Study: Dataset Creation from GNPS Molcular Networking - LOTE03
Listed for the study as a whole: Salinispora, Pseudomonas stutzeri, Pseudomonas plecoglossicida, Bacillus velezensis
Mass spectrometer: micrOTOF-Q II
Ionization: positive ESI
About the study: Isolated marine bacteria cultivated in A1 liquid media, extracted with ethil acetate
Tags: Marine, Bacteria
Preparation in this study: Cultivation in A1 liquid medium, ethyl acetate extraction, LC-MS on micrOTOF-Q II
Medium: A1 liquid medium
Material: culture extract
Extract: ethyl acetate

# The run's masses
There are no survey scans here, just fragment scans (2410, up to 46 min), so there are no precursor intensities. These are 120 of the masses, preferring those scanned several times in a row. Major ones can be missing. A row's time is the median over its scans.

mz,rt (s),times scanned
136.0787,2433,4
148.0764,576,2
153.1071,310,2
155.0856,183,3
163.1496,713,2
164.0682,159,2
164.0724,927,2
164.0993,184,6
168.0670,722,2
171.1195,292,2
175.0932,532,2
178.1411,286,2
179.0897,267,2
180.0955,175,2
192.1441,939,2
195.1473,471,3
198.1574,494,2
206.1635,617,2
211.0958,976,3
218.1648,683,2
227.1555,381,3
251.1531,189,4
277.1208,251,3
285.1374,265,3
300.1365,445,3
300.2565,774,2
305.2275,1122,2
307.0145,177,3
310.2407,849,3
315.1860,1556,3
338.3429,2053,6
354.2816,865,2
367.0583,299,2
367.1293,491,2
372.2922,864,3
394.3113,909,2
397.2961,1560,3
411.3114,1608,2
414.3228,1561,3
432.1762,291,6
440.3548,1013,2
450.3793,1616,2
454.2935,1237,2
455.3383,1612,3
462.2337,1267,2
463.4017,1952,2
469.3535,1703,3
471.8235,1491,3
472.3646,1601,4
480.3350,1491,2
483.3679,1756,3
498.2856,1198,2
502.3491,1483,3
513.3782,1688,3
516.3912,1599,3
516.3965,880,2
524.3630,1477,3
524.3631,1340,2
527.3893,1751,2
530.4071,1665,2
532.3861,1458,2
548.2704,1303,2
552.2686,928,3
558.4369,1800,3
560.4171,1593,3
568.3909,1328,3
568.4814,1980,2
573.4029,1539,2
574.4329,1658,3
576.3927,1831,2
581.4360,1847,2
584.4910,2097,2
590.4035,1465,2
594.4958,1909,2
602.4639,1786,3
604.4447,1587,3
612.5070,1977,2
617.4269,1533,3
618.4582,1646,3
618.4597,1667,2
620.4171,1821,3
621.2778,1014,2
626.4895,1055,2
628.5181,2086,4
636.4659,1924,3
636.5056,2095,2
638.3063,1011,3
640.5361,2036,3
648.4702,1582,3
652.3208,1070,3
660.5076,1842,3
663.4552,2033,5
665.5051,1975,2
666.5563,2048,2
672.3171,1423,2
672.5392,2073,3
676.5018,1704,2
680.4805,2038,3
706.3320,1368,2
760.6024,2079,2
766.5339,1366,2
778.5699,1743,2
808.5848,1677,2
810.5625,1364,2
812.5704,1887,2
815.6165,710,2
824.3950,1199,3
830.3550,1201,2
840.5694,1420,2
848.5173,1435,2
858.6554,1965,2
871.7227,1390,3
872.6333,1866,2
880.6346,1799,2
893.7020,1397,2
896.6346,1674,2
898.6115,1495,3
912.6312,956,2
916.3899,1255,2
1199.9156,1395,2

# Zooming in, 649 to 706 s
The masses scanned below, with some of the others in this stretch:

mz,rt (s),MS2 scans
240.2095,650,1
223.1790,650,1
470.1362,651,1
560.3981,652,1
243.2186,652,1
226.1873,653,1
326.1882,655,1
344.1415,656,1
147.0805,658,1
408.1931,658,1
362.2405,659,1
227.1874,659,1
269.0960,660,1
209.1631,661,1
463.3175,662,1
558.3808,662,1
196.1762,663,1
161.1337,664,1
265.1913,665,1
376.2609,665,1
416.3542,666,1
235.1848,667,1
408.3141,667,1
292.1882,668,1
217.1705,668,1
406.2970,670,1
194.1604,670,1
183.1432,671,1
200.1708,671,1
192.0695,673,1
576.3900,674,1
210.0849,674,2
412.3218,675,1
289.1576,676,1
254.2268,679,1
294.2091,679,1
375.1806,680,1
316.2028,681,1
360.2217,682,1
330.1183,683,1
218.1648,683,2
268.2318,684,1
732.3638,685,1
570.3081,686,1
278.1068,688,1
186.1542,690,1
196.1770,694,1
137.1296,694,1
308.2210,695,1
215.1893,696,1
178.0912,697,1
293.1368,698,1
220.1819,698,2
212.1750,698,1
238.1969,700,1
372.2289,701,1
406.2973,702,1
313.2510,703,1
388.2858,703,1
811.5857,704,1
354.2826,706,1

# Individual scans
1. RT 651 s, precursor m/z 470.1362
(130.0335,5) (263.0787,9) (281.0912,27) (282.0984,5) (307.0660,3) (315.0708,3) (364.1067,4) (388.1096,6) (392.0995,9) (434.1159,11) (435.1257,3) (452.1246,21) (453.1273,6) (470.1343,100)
Precursor loses H2O to 452.1246, 2 H2O to 434.1159. Tentative formulas, best first: C26H20N3O6+ 0.44.

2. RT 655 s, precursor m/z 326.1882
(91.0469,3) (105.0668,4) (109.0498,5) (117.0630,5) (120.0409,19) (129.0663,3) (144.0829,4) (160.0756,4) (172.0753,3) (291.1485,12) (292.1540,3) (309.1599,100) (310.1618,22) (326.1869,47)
Best ion formula, uncertain: C19H24N3O2+.
Peaks: 326.1869 = C19H24N3O2+ (precursor) | 309.1599 = C19H21N2O2+ loss of NH3 | 291.1485 = C19H19N2O+ loss of H2O + NH3

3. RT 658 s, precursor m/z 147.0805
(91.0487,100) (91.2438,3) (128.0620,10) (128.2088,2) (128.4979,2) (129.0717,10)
Best ion formula, uncertain: C10H11O+. Some main peaks are unassigned, so the spectrum may be mixed.

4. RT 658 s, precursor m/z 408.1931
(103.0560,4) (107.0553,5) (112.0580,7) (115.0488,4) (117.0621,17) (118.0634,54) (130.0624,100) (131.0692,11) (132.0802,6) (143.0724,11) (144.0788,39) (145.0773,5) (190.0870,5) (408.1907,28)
Not annotated.

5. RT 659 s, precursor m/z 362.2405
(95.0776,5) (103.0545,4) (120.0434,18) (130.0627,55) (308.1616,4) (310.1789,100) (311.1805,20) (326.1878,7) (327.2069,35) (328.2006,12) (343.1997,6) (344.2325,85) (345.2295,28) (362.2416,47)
No annotation.

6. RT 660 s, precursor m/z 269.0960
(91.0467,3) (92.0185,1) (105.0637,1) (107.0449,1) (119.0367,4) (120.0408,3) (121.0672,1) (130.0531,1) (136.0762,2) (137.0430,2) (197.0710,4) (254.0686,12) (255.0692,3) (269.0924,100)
Best ion formula, uncertain: C15H13N2O3+.
Peaks: 269.0924 = C15H13N2O3+ (precursor) | 197.0710 = C12H9N2O+ loss of C3H4O2
Chance of each structure for C15H12N2O3 [M+H]+: Disperse Red 11, COc1cc(N)c2c(c1N)C(=O)c1ccccc1C2=O 0.18 | something else 0.82

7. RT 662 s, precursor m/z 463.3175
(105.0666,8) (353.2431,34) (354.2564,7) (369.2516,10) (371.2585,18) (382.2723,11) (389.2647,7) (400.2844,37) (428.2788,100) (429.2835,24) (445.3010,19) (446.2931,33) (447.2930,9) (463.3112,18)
Precursor loses NH3 to 446.2931, H2O + NH3 to 428.2788.

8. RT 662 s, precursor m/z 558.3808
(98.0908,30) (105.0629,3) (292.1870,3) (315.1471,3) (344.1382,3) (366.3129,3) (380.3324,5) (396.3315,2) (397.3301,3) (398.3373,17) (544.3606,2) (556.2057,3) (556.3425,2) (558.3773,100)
Best ion formula, uncertain: C33H52NO6+. This scan alone may not settle the call.

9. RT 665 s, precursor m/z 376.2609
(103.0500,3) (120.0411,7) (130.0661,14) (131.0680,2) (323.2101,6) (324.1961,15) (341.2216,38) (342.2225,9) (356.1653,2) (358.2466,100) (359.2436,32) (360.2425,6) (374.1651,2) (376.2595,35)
Precursor loses H2O to 358.2466, H2O + NH3 to 341.2216.

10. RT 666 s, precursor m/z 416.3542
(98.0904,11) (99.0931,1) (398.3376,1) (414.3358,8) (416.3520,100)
Ion formula C27H46NO2+; adduct and structure open.

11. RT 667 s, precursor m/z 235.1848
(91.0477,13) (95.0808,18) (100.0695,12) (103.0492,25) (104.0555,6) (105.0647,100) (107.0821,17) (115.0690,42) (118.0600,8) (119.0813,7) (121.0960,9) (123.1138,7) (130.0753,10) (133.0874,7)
No annotation.

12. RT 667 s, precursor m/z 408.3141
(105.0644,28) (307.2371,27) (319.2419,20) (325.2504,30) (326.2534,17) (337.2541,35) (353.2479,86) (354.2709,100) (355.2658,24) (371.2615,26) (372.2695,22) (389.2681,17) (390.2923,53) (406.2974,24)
Ion formula C24H42NO4+; adduct and structure open. Some main peaks are unassigned, so the spectrum may be mixed.

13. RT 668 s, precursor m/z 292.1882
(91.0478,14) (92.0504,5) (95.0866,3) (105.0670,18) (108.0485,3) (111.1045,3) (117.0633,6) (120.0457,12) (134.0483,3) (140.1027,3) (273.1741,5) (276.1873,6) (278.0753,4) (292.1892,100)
Low-mass fragments fit 95.0866 C7H11+.

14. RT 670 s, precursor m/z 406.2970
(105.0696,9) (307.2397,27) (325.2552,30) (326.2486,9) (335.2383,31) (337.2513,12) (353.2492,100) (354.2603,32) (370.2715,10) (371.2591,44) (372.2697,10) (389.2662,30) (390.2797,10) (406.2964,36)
Ion formula C24H40NO4+; adduct and structure open. Likely class: Steroids and steroid derivatives.
Peaks: 406.2964 = C24H40NO4+ (precursor) | 389.2662 = C24H37O4+ loss of NH3 | 371.2591 = C24H35O3+ loss of H2O + NH3 | 370.2715 = C24H36NO2+ loss of 2 H2O | 354.2603 = C20H36NO4+ loss of C4H4 | 353.2492 = C24H33O2+ loss of 2 H2O + NH3 | 335.2383 = C24H31O+ | 326.2486 = C22H32NO+ | 325.2552 = C23H33O+ | 307.2397 = C23H31+ | 105.0696 = C8H9+

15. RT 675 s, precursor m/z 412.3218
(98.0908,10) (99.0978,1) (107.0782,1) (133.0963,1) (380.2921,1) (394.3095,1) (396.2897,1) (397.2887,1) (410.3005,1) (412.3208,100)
Ion formula C27H42NO2+; adduct and structure open.

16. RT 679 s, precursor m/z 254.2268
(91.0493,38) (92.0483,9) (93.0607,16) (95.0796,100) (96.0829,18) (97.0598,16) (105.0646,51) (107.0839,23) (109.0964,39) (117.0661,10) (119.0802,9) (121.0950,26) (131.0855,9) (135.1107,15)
No confident match or formula.

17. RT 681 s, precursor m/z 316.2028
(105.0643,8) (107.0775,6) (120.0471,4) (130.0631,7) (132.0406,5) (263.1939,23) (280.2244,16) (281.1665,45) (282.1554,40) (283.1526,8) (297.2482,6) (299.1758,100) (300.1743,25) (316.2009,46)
Precursor loses NH3 to 299.1758, H2O + NH3 to 281.1665, HCl to 280.2244. Low-mass fragments fit 105.0643 C3H9N2O2+.

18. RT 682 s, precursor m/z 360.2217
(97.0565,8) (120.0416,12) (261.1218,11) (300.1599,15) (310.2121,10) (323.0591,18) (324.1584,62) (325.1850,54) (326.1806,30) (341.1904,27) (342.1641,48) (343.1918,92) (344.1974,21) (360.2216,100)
Precursor loses NH3 to 343.1918, H2O + NH3 to 325.1850.

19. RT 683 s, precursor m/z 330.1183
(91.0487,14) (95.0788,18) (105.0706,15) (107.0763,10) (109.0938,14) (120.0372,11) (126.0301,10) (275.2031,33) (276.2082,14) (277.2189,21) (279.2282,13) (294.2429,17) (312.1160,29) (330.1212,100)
No confident match or formula.

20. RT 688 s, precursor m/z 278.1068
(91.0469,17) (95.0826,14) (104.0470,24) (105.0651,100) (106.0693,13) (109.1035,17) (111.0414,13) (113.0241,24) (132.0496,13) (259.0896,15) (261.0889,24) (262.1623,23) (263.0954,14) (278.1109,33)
Precursor loses C6H10O4 to 132.0496. Low-mass fragments fit 113.0241 C5H5O3+.

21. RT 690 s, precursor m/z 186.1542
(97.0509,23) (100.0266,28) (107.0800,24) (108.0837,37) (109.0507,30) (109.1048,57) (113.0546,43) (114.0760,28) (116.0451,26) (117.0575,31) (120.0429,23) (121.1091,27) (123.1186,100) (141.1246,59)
Unassigned.

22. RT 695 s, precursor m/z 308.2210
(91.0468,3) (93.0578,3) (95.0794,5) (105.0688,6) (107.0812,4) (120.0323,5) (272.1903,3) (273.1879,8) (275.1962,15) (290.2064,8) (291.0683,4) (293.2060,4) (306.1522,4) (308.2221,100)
Unknown.

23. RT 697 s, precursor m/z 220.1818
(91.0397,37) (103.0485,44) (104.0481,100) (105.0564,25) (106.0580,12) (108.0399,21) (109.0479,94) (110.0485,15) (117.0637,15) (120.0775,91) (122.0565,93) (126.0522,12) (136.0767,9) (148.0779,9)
Unknown.

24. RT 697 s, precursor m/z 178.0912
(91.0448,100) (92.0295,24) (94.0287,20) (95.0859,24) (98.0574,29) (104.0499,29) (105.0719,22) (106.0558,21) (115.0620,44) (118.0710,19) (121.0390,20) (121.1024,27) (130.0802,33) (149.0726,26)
Precursor loses C2H4O2 to 118.0710. Tentative formulas, best first: C7H16NO2S+ 0.21.

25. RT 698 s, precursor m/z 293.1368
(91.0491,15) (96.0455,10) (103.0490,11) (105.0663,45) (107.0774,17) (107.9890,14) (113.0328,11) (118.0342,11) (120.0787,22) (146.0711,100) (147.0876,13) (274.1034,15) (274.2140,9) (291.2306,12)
Low-mass fragments fit 113.0328 C4H5N2O2+, 103.0490 C3H7N2O2+.

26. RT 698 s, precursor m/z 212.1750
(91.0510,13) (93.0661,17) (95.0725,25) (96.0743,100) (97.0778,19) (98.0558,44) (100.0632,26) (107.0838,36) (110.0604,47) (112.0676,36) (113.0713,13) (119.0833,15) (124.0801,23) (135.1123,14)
No confident match or formula.

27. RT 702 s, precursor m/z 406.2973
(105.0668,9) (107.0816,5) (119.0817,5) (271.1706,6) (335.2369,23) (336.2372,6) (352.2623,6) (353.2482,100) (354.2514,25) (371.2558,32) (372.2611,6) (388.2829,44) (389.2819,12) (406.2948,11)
Ion formula C24H40NO4+; adduct and structure open. Likely class: Steroids and steroid derivatives.
Peaks: 406.2948 = C24H40NO4+ (precursor) | 388.2829 = C24H38NO3+ loss of H2O | 371.2558 = C24H35O3+ loss of H2O + NH3 | 353.2482 = C24H33O2+ loss of 2 H2O + NH3 | 352.2623 = C24H34NO+ loss of 3 H2O | 335.2369 = C24H31O+
Chance of each structure: CC(CCC(N)=O)C1CCC2C3C(O)CC4CC(O)CCC4(C)C3CC(=O)C12C as [M+H]+ 0.18 | CC(CCC(=O)O)C1CCC2C3C(O)CC4CC(N)CCC4(C)C3CC(=O)C12C as [M+H]+ 0.11 | 3,12-Diketocholanic acid, CC(CCC(=O)O)C1CCC2C3CCC4CC(=O)CCC4(C)C3CC(=O)C12C as [M+NH4]+ 0.04 | something else 0.67

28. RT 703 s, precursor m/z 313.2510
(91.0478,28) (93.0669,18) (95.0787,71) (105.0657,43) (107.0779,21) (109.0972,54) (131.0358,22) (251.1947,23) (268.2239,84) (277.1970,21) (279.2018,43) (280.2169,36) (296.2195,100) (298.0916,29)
No confident match or formula.

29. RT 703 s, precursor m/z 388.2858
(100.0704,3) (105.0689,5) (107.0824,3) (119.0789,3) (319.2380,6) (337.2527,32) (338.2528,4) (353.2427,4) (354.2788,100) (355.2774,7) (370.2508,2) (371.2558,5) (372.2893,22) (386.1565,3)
Ion formula C24H38NO3+; adduct and structure open. Another ion of the same compound would help confirm this.

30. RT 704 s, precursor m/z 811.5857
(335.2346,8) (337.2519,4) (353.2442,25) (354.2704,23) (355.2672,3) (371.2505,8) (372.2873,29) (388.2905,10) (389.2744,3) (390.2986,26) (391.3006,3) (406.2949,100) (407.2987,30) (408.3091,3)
Best ion formula, uncertain: C48H79N2O8+. Another ion of the same compound would help confirm this.
Peaks: 406.2949 = C24H40NO4+ | 390.2986 = C24H40NO3+

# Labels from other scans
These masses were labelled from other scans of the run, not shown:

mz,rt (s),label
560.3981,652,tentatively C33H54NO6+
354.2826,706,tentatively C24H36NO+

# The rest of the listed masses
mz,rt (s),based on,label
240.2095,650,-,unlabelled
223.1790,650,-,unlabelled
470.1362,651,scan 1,unlabelled
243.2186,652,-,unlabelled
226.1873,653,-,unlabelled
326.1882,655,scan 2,tentatively C19H24N3O2+
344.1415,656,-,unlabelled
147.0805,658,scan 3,tentatively C10H11O+ (the spectrum may be mixed)
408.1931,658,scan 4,unlabelled
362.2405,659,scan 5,unlabelled
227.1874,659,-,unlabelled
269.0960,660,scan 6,tentatively C15H13N2O3+
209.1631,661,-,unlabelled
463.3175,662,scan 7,unlabelled
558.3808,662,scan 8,tentatively C33H52NO6+
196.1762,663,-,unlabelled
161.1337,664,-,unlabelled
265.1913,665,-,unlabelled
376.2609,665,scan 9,unlabelled
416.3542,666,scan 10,probably C27H46NO2+
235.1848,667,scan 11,unlabelled
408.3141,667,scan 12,probably C24H42NO4+ (the spectrum may be mixed)
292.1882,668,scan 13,unlabelled
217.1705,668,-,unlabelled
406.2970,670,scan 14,C24H40NO4+
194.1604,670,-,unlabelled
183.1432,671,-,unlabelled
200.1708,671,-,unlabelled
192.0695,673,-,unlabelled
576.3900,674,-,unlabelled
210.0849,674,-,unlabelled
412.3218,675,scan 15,probably C27H42NO2+
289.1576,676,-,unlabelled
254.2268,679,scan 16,unlabelled
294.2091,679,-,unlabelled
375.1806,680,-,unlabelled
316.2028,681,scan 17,unlabelled
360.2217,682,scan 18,unlabelled
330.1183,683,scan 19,unlabelled
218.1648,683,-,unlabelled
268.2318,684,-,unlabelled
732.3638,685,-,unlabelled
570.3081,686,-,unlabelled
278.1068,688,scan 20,unlabelled
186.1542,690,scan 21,unlabelled
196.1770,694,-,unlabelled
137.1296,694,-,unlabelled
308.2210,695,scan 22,unlabelled
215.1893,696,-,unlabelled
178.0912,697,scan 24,unlabelled
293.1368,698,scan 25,unlabelled
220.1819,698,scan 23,unlabelled
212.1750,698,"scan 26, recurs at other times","unlabelled (perhaps background, or a peak's tail)"
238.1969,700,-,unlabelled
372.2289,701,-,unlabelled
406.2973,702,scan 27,C24H40NO4+
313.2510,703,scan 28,unlabelled
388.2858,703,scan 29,probably C24H38NO3+
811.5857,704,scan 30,tentatively C48H79N2O8+